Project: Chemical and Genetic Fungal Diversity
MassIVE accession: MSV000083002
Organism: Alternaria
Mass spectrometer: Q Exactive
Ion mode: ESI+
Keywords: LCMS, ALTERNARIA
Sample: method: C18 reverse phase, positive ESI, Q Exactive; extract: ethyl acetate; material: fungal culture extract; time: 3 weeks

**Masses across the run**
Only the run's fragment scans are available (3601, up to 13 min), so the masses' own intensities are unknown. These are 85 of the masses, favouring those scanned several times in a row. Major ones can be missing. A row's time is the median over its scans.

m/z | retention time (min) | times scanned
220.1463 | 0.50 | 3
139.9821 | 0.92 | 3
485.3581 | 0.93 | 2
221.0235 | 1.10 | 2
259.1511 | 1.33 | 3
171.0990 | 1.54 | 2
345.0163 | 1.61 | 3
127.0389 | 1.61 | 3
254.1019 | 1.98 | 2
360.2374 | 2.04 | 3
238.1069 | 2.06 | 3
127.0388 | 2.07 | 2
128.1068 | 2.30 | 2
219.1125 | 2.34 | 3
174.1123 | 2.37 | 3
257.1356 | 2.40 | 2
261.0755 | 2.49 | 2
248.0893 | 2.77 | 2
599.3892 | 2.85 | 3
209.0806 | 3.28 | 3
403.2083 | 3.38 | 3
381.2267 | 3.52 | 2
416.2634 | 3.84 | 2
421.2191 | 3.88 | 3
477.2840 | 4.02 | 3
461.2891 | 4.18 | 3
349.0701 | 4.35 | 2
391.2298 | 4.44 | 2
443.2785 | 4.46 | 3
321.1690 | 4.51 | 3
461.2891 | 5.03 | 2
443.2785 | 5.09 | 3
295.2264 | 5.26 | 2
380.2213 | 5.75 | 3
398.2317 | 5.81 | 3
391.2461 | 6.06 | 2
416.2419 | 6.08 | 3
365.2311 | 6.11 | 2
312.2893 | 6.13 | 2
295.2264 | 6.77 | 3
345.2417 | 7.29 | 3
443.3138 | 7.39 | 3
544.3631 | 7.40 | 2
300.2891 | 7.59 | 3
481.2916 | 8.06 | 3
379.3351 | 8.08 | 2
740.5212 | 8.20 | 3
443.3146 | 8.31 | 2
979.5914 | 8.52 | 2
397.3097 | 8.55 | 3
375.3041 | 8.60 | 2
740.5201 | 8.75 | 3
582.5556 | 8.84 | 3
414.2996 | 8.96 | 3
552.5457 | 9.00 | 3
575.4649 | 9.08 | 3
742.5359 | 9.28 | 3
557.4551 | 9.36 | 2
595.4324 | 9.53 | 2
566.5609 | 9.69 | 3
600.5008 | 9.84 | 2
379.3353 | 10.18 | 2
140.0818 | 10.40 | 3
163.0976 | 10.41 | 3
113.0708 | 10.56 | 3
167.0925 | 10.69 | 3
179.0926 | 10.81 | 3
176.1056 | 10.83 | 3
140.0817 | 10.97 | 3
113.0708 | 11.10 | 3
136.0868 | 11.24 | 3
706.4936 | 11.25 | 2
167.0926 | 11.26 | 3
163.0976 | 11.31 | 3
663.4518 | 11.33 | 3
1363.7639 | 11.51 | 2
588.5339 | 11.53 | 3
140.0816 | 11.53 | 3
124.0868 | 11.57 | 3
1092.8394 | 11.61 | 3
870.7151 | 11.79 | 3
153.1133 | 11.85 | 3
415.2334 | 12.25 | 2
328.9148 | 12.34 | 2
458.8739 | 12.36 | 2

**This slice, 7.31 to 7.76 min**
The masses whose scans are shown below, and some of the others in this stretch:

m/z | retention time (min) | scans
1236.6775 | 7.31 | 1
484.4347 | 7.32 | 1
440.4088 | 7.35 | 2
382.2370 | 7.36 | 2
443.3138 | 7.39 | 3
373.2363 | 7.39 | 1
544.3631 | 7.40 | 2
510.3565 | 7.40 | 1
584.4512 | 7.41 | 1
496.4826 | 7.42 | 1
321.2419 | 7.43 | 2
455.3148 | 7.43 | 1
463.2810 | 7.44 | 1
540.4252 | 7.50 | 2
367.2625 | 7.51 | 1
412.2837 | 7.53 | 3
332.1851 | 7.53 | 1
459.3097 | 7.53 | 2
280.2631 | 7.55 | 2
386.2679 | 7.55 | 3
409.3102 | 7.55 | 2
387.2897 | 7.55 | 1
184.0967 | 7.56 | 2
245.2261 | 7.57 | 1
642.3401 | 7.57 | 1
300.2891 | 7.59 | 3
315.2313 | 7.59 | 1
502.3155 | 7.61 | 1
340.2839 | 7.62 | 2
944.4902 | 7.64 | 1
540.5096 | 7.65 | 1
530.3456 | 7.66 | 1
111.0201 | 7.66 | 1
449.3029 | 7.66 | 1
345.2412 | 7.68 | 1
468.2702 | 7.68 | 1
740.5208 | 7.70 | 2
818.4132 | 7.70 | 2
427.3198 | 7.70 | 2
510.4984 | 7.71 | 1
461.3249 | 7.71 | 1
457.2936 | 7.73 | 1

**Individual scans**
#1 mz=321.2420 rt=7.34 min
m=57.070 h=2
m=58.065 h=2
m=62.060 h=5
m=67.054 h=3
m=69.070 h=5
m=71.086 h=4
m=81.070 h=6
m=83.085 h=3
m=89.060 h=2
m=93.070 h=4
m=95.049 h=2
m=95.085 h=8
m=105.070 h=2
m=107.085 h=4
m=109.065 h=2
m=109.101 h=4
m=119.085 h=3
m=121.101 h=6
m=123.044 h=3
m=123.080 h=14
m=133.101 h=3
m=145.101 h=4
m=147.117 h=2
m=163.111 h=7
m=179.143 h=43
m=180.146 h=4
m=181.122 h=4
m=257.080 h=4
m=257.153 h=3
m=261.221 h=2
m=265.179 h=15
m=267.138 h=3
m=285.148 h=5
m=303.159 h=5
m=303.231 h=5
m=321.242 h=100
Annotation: A weak lead: FA 20:4;O, C20H32O3, [M+H]+. (p = 0.51).
Peaks: 321.242 C20H33O3+ precursor; 303.231 C20H31O2+; 265.179 C16H25O3+; 261.221 C18H29O+; 181.122 C11H17O2+; 179.143 C12H19O+; 163.111 C11H15O+; 147.117 C11H15+; 145.101 C11H13+; 133.101 C10H13+; 123.080 C8H11O+; 123.044 C7H7O2+; 119.085 C9H11+; 109.101 C8H13+; 109.065 C7H9O+; 107.085 C8H11+; 105.070 C8H9+; 95.085 C7H11+; 95.049 C6H7O+; 93.070 C7H9+; 83.085 C6H11+; 81.070 C6H9+; 71.086 C5H11+; 69.070 C5H9+; 67.054 C5H7+; 57.070 C4H9+

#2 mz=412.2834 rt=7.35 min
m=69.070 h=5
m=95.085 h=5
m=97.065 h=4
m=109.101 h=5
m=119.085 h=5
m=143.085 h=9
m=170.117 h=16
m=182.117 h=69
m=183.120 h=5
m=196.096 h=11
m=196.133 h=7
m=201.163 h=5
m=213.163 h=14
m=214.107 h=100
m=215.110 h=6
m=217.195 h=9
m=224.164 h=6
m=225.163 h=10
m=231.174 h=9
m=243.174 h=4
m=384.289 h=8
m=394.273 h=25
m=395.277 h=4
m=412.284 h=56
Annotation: The ion is C26H38NO3+. (p = 0.99). Class: Prenol lipids.
Peaks: 412.284 C26H38NO3+ precursor; 394.273 C26H36NO2+; 384.289 C25H38NO2+; 243.174 C17H23O+; 231.174 C16H23O+; 225.163 C17H21+; 224.164 C13H22NO2+; 217.195 C16H25+; 213.163 C16H21+; 201.163 C15H21+; 196.133 C11H18NO2+; 196.096 C10H14NO3+; 182.117 C10H16NO2+; 170.117 C9H16NO2+; 143.085 C11H11+; 119.085 C9H11+; 109.101 C8H13+; 97.065 C6H9O+; 95.085 C7H11+; 69.070 C5H9+

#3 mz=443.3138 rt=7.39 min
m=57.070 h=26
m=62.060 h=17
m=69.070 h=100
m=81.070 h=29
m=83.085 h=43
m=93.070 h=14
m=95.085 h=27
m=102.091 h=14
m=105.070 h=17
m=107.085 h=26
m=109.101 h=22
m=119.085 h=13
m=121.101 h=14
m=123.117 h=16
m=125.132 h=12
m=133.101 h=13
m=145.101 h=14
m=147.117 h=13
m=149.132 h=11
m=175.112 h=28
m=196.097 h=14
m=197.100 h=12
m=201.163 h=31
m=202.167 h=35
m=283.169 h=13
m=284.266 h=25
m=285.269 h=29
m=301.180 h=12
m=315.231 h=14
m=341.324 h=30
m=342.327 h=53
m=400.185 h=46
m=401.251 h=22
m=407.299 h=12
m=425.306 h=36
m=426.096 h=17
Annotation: Ion formula probably C28H43O4+. (p = 0.56).
Peaks: 425.306 C28H41O3+; 342.327 C25H42+•; 315.231 C21H31O2+; 301.180 C19H25O3+; 283.169 C19H23O2+; 201.163 C15H21+; 175.112 C12H15O+; 149.132 C11H17+; 147.117 C11H15+; 145.101 C11H13+; 133.101 C10H13+; 125.132 C9H17+; 123.117 C9H15+; 119.085 C9H11+; 109.101 C8H13+; 107.085 C8H11+; 105.070 C8H9+; 95.085 C7H11+; 93.070 C7H9+; 83.085 C6H11+; 81.070 C6H9+; 69.070 C5H9+; 57.070 C4H9+

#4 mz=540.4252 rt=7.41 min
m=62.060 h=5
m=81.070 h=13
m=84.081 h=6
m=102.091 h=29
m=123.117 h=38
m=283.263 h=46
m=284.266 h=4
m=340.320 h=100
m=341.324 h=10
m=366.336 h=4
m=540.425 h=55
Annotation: The ion is C31H58NO6+. (p = 0.99). Class: Fatty Acyls.
Peaks: 540.425 C31H58NO6+ precursor; 366.336 C23H44NO2+; 340.320 C21H42NO2+; 283.263 C18H35O2+; 123.117 C9H15+; 102.091 C5H12NO+; 84.081 C5H10N+; 81.070 C6H9+; 62.060 C2H8NO+

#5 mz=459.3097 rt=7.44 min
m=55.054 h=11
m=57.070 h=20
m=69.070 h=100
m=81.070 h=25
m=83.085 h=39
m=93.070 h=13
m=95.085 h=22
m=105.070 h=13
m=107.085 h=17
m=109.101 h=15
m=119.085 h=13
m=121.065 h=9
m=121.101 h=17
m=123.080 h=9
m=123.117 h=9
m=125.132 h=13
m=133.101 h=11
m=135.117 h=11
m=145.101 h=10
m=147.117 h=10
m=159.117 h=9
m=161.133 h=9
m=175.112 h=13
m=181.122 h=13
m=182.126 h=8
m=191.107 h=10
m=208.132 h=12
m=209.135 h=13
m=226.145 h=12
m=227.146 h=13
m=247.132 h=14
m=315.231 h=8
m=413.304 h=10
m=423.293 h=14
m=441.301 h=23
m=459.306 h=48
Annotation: The ion is C28H43O5+. (p = 1.00).
Peaks: 459.306 C28H43O5+ precursor; 413.304 C27H41O3+; 315.231 C21H31O2+; 247.132 C15H19O3+; 191.107 C12H15O2+; 181.122 C11H17O2+; 175.112 C12H15O+; 161.133 C12H17+; 159.117 C12H15+; 147.117 C11H15+; 145.101 C11H13+; 135.117 C10H15+; 133.101 C10H13+; 125.132 C9H17+; 123.117 C9H15+; 123.080 C8H11O+; 121.065 C8H9O+; 119.085 C9H11+; 109.101 C8H13+; 107.085 C8H11+; 105.070 C8H9+; 95.085 C7H11+; 93.070 C7H9+; 83.085 C6H11+; 81.070 C6H9+; 69.070 C5H9+; 57.070 C4H9+; 55.054 C4H7+

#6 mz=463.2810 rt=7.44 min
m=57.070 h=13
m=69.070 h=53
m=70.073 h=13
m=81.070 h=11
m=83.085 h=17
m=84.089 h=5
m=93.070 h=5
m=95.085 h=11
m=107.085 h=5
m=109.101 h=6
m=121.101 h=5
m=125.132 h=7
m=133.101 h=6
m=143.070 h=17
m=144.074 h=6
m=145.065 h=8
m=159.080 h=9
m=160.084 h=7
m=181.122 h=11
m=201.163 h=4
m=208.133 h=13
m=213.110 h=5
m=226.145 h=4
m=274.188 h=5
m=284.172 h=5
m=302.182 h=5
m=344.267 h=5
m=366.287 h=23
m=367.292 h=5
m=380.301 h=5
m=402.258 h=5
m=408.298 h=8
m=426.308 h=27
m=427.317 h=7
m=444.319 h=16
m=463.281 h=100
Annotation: The ion is C28H40NaO4+. This ion alone may not settle the call. (p = 0.97).
Peaks: 463.281 C28H40NaO4+ precursor; 213.110 C9H18NaO4+; 201.163 C15H21+; 181.122 C11H17O2+; 159.080 C11H11O+; 145.065 C10H9O+; 143.070 C7H11O3+; 133.101 C10H13+; 125.132 C9H17+; 109.101 C8H13+; 107.085 C8H11+; 95.085 C7H11+; 93.070 C7H9+; 83.085 C6H11+; 81.070 C6H9+; 69.070 C5H9+; 57.070 C4H9+

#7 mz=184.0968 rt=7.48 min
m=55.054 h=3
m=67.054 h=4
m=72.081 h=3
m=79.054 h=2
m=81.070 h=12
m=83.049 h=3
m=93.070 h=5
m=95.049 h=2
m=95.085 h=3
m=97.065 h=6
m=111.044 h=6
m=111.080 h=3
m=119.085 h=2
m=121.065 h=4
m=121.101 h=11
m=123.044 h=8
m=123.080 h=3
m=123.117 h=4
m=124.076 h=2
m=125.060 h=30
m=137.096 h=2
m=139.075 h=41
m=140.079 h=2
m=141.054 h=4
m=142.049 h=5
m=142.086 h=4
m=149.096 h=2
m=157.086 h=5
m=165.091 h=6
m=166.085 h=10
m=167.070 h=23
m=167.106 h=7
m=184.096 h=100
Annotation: The ion is C9H14NO3+. (p = 1.00).
Peaks: 184.096 C9H14NO3+ precursor; 167.070 C9H11O3+; 166.085 C9H12NO2+; 157.086 C8H13O3+; 142.086 C7H12NO2+; 142.049 C6H8NO3+; 141.054 C7H9O3+; 139.075 C8H11O2+; 125.060 C7H9O2+; 124.076 C7H10NO+; 123.080 C8H11O+; 123.044 C7H7O2+; 121.065 C8H9O+; 111.080 C7H11O+; 111.044 C6H7O2+; 97.065 C6H9O+; 95.085 C7H11+; 95.049 C6H7O+; 93.070 C7H9+; 83.049 C5H7O+; 81.070 C6H9+; 79.054 C6H7+; 72.081 C4H10N+; 67.054 C5H7+; 55.054 C4H7+

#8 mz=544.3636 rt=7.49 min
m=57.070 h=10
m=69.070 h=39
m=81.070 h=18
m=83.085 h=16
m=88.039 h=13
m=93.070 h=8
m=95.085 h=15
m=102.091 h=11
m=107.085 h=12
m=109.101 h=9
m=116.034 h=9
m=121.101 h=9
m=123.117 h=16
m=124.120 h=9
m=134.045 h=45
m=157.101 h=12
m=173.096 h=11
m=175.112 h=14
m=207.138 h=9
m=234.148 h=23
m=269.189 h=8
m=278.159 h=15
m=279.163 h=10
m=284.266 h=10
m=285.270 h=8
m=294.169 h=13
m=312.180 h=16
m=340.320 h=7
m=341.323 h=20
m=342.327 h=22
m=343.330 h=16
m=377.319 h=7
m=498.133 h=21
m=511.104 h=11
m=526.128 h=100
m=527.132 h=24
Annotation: C32H50NO6+; most likely C32H49NO6 as [M+H]+. No structure assigned. This scan alone may not settle the call. (p = 0.80).
Peaks: 377.319 C28H41+; 342.327 C25H42+•; 340.320 C21H42NO2+; 312.180 C16H26NO5+; 294.169 C16H24NO4+; 278.159 C12H24NO6+; 269.189 C19H25O+; 234.148 C14H20NO2+; 207.138 C13H19O2+; 175.112 C12H15O+; 173.096 C12H13O+; 157.101 C12H13+; 134.045 C4H8NO4+; 123.117 C9H15+; 116.034 C4H6NO3+; 109.101 C8H13+; 107.085 C8H11+; 102.091 C5H12NO+; 95.085 C7H11+; 93.070 C7H9+; 88.039 C3H6NO2+; 83.085 C6H11+; 81.070 C6H9+; 69.070 C5H9+; 57.070 C4H9+

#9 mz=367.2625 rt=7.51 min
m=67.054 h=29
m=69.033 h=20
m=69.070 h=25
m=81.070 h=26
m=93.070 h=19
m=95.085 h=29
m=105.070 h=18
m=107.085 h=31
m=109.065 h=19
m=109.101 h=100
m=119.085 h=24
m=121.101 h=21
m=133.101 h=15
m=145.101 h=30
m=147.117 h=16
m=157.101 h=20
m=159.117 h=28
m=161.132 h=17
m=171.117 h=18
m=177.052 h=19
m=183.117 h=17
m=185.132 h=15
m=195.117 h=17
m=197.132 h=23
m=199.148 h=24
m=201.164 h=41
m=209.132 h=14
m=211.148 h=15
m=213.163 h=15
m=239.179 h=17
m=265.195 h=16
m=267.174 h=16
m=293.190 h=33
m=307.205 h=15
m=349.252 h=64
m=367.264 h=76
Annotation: The ion is C25H35O2+. (p = 1.00). Class: Prenol lipids.
Peaks: 367.264 C25H35O2+ precursor; 349.252 C25H33O+; 307.205 C22H27O+; 293.190 C21H25O+; 267.174 C19H23O+; 265.195 C20H25+; 239.179 C18H23+; 213.163 C16H21+; 211.148 C16H19+; 209.132 C16H17+; 201.164 C15H21+; 199.148 C15H19+; 197.132 C15H17+; 195.117 C15H15+; 185.132 C14H17+; 183.117 C14H15+; 171.117 C13H15+; 161.132 C12H17+; 159.117 C12H15+; 157.101 C12H13+; 147.117 C11H15+; 145.101 C11H13+; 133.101 C10H13+; 119.085 C9H11+; 109.101 C8H13+; 109.065 C7H9O+; 107.085 C8H11+; 105.070 C8H9+; 95.085 C7H11+; 93.070 C7H9+; 81.070 C6H9+; 69.070 C5H9+; 69.033 C4H5O+; 67.054 C5H7+

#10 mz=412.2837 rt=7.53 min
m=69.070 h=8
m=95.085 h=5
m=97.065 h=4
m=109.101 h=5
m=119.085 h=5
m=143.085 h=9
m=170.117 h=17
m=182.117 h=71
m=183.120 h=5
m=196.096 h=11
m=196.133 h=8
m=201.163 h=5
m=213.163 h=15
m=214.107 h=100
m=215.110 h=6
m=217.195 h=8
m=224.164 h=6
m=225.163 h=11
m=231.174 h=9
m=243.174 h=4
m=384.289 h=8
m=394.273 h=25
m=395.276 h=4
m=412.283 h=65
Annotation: The ion is C26H38NO3+. (p = 0.99). Class: Prenol lipids.
Peaks: 412.283 C26H38NO3+ precursor; 394.273 C26H36NO2+; 384.289 C25H38NO2+; 243.174 C17H23O+; 231.174 C16H23O+; 225.163 C17H21+; 224.164 C13H22NO2+; 217.195 C16H25+; 213.163 C16H21+; 201.163 C15H21+; 196.133 C11H18NO2+; 196.096 C10H14NO3+; 182.117 C10H16NO2+; 170.117 C9H16NO2+; 143.085 C11H11+; 119.085 C9H11+; 109.101 C8H13+; 97.065 C6H9O+; 95.085 C7H11+; 69.070 C5H9+

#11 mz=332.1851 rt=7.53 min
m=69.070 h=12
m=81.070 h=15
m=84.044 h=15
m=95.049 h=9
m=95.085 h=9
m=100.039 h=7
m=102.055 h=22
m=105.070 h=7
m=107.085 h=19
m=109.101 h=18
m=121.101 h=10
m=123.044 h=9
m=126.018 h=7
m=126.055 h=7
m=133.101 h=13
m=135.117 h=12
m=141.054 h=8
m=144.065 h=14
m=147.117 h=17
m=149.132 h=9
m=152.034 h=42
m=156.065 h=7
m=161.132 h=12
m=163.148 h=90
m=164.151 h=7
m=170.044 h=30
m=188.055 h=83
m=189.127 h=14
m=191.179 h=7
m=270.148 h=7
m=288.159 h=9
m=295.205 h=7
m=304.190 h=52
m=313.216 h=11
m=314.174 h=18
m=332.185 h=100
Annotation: The ion is C19H26NO4+. (p = 1.00).
Peaks: 332.185 C19H26NO4+ precursor; 314.174 C19H24NO3+; 304.190 C18H26NO3+; 288.159 C17H22NO3+; 270.148 C17H20NO2+; 191.179 C14H23+; 189.127 C13H17O+; 170.044 C7H8NO4+; 163.148 C12H19+; 161.132 C12H17+; 156.065 C7H10NO3+; 152.034 C7H6NO3+; 149.132 C11H17+; 147.117 C11H15+; 144.065 C6H10NO3+; 141.054 C7H9O3+; 135.117 C10H15+; 133.101 C10H13+; 126.055 C6H8NO2+; 126.018 C5H4NO3+; 123.044 C7H7O2+; 109.101 C8H13+; 107.085 C8H11+; 105.070 C8H9+; 102.055 C4H8NO2+; 100.039 C4H6NO2+; 95.085 C7H11+; 95.049 C6H7O+; 84.044 C4H6NO+; 81.070 C6H9+; 69.070 C5H9+

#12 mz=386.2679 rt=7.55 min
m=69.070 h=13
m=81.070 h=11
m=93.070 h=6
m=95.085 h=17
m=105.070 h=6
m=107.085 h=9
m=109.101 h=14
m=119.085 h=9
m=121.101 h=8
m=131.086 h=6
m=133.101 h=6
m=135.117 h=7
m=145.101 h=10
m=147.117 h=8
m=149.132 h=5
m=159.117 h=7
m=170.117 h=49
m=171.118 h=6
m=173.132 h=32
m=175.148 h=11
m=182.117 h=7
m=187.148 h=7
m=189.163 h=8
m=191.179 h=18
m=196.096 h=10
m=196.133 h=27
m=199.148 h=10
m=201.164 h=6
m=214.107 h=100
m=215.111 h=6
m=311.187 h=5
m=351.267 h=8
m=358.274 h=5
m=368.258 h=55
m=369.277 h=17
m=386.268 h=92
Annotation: C24H36NO3+; most likely C24H35NO3 as [M+H]+. No structure assigned. (p = 0.89).
Peaks: 386.268 C24H36NO3+ precursor; 368.258 C24H34NO2+; 358.274 C23H36NO2+; 201.164 C15H21+; 199.148 C15H19+; 196.133 C11H18NO2+; 196.096 C10H14NO3+; 191.179 C14H23+; 189.163 C14H21+; 187.148 C14H19+; 182.117 C10H16NO2+; 175.148 C13H19+; 173.132 C13H17+; 170.117 C9H16NO2+; 159.117 C12H15+; 149.132 C11H17+; 147.117 C11H15+; 145.101 C11H13+; 135.117 C10H15+; 133.101 C10H13+; 131.086 C10H11+; 119.085 C9H11+; 109.101 C8H13+; 107.085 C8H11+; 105.070 C8H9+; 95.085 C7H11+; 93.070 C7H9+; 81.070 C6H9+; 69.070 C5H9+

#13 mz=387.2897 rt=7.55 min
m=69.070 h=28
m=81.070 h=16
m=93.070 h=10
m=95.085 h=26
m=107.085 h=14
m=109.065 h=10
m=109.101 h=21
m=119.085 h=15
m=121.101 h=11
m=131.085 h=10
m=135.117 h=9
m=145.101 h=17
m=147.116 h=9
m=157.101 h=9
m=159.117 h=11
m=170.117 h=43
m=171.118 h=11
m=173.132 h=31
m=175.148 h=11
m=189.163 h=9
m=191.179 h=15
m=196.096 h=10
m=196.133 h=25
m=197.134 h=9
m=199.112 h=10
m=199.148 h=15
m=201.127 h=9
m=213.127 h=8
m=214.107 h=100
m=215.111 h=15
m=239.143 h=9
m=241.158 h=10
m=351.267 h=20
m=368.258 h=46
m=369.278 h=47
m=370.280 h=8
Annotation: C25H39O3+; most likely C25H38O3 as [M+H]+. No structure assigned. (p = 0.84).
Peaks: 369.278 C25H37O2+; 351.267 C25H35O+; 241.158 C17H21O+; 213.127 C15H17O+; 201.127 C14H17O+; 199.148 C15H19+; 199.112 C14H15O+; 191.179 C14H23+; 189.163 C14H21+; 175.148 C13H19+; 173.132 C13H17+; 159.117 C12H15+; 157.101 C12H13+; 147.116 C11H15+; 145.101 C11H13+; 135.117 C10H15+; 131.085 C10H11+; 119.085 C9H11+; 109.101 C8H13+; 109.065 C7H9O+; 107.085 C8H11+; 95.085 C7H11+; 93.070 C7H9+; 81.070 C6H9+; 69.070 C5H9+
Ranked candidates for C25H38O3 [M+H]+: 0.11 6-epi-ophiobolin C, CC(C)=CCCC(C)C1CCC2(C)CC3C(C(=O)CC3(C)O)C(C=O)=CCC12; 0.89 something else

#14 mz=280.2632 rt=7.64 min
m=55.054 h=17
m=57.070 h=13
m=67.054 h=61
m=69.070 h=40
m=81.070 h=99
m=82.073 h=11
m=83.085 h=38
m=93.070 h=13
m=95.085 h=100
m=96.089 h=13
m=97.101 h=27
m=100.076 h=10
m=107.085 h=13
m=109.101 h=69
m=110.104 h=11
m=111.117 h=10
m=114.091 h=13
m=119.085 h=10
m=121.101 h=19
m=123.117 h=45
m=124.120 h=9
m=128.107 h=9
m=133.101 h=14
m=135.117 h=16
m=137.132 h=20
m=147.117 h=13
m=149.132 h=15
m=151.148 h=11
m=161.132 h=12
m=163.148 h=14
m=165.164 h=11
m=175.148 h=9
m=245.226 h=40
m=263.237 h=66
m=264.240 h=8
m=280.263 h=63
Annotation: A weak lead: FA 18:2 amide, C18H33NO, [M+H]+. (p = 0.66).
Peaks: 280.263 C18H34NO+ precursor; 263.237 C18H31O+; 245.226 C18H29+; 165.164 C12H21+; 163.148 C12H19+; 151.148 C11H19+; 149.132 C11H17+; 147.117 C11H15+; 137.132 C10H17+; 135.117 C10H15+; 133.101 C10H13+; 128.107 C7H14NO+; 123.117 C9H15+; 119.085 C9H11+; 114.091 C6H12NO+; 111.117 C8H15+; 109.101 C8H13+; 107.085 C8H11+; 100.076 C5H10NO+; 97.101 C7H13+; 95.085 C7H11+; 93.070 C7H9+; 83.085 C6H11+; 81.070 C6H9+; 69.070 C5H9+; 67.054 C5H7+; 57.070 C4H9+; 55.054 C4H7+

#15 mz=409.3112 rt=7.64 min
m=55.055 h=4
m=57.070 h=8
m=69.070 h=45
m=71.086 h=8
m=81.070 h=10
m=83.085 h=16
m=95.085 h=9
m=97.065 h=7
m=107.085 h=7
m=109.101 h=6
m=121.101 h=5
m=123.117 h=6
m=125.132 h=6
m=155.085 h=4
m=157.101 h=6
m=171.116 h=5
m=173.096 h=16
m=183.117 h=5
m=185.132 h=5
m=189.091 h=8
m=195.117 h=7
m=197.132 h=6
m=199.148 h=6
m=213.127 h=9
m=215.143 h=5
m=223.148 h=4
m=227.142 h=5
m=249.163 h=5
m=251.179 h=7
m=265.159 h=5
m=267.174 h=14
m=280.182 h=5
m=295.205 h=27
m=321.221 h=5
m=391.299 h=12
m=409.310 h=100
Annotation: Ion formula probably C28H41O2+. (p = 0.81).
Peaks: 409.310 C28H41O2+ precursor; 391.299 C28H39O+; 321.221 C23H29O+; 295.205 C21H27O+; 280.182 C20H24O+•; 267.174 C19H23O+; 265.159 C19H21O+; 251.179 C19H23+; 249.163 C19H21+; 227.142 C16H19O+; 223.148 C17H19+; 215.143 C15H19O+; 213.127 C15H17O+; 199.148 C15H19+; 197.132 C15H17+; 195.117 C15H15+; 189.091 C12H13O2+; 185.132 C14H17+; 183.117 C14H15+; 173.096 C12H13O+; 171.116 C13H15+; 157.101 C12H13+; 155.085 C12H11+; 125.132 C9H17+; 123.117 C9H15+; 109.101 C8H13+; 107.085 C8H11+; 97.065 C6H9O+; 95.085 C7H11+; 83.085 C6H11+; 81.070 C6H9+; 71.086 C5H11+; 69.070 C5H9+; 57.070 C4H9+; 55.055 C4H7+

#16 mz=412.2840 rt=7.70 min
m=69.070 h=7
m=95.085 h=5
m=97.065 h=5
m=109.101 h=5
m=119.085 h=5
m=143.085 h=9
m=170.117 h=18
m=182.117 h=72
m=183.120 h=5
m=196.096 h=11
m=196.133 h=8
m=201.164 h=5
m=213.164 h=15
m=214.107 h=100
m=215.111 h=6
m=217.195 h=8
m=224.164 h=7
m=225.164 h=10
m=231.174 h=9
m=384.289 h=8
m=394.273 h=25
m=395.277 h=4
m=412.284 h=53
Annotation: The ion is C26H38NO3+. (p = 0.99). Class: Prenol lipids.
Peaks: 412.284 C26H38NO3+ precursor; 394.273 C26H36NO2+; 384.289 C25H38NO2+; 231.174 C16H23O+; 225.164 C17H21+; 224.164 C13H22NO2+; 217.195 C16H25+; 213.164 C16H21+; 201.164 C15H21+; 196.133 C11H18NO2+; 196.096 C10H14NO3+; 182.117 C10H16NO2+; 170.117 C9H16NO2+; 143.085 C11H11+; 119.085 C9H11+; 109.101 C8H13+; 97.065 C6H9O+; 95.085 C7H11+; 69.070 C5H9+

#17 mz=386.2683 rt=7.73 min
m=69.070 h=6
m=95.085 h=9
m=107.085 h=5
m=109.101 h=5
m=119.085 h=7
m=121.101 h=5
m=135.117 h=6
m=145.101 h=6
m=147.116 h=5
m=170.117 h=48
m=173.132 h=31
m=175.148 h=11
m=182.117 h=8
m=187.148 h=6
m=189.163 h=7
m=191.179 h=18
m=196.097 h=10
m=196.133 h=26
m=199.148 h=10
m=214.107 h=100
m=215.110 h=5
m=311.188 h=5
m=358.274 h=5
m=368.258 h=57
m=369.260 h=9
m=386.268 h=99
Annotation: C24H36NO3+; most likely C24H35NO3 as [M+H]+. No structure assigned. (p = 0.92).
Peaks: 386.268 C24H36NO3+ precursor; 368.258 C24H34NO2+; 358.274 C23H36NO2+; 199.148 C15H19+; 196.133 C11H18NO2+; 196.097 C10H14NO3+; 191.179 C14H23+; 189.163 C14H21+; 187.148 C14H19+; 182.117 C10H16NO2+; 175.148 C13H19+; 173.132 C13H17+; 170.117 C9H16NO2+; 147.116 C11H15+; 145.101 C11H13+; 135.117 C10H15+; 119.085 C9H11+; 109.101 C8H13+; 107.085 C8H11+; 95.085 C7H11+; 69.070 C5H9+

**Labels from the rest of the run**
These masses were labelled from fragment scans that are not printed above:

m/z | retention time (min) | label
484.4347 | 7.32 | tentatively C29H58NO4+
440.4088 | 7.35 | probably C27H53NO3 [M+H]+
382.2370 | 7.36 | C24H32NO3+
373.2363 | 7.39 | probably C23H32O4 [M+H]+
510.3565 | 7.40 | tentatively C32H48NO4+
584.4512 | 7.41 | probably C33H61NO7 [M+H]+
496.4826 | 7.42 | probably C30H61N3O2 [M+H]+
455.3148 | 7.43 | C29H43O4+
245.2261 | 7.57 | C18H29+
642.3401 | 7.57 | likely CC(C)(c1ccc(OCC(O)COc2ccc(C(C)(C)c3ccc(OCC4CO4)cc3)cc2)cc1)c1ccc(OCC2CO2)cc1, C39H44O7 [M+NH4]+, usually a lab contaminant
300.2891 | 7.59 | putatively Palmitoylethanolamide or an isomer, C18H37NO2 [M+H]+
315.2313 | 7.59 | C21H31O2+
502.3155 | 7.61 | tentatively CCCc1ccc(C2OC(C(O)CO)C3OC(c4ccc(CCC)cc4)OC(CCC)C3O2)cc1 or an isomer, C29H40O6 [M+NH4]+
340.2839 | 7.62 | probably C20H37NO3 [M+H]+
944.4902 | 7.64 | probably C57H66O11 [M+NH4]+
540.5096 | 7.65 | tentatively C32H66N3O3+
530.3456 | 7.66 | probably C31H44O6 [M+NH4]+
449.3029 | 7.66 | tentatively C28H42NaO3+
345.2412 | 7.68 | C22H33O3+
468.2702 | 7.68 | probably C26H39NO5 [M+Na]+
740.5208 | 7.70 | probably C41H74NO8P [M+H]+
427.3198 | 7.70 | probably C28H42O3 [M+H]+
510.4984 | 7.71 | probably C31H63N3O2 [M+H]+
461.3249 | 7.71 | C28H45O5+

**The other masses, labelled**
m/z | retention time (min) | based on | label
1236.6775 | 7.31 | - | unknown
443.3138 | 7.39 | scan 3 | tentatively C28H43O4+
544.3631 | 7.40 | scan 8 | probably C32H49NO6 [M+H]+
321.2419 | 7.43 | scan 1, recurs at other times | tentatively FA 20:4;O, C20H32O3 [M+H]+ (perhaps background, or a peak's tail)
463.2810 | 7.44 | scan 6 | probably C28H40NaO4+
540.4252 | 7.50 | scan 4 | C31H58NO6+
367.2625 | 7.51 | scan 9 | C25H35O2+
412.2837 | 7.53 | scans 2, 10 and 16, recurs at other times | C26H38NO3+ (perhaps background, or a peak's tail)
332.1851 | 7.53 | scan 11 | C19H26NO4+
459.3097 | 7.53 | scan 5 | C28H43O5+
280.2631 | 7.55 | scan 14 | tentatively FA 18:2 amide, C18H33NO [M+H]+
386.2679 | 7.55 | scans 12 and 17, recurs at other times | probably C24H35NO3 [M+H]+ (perhaps background, or a peak's tail)
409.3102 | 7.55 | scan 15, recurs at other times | tentatively C28H41O2+ (perhaps background, or a peak's tail)
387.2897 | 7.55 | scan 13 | probably C25H38O3 [M+H]+
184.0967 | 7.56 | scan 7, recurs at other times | C9H14NO3+ (perhaps background, or a peak's tail)
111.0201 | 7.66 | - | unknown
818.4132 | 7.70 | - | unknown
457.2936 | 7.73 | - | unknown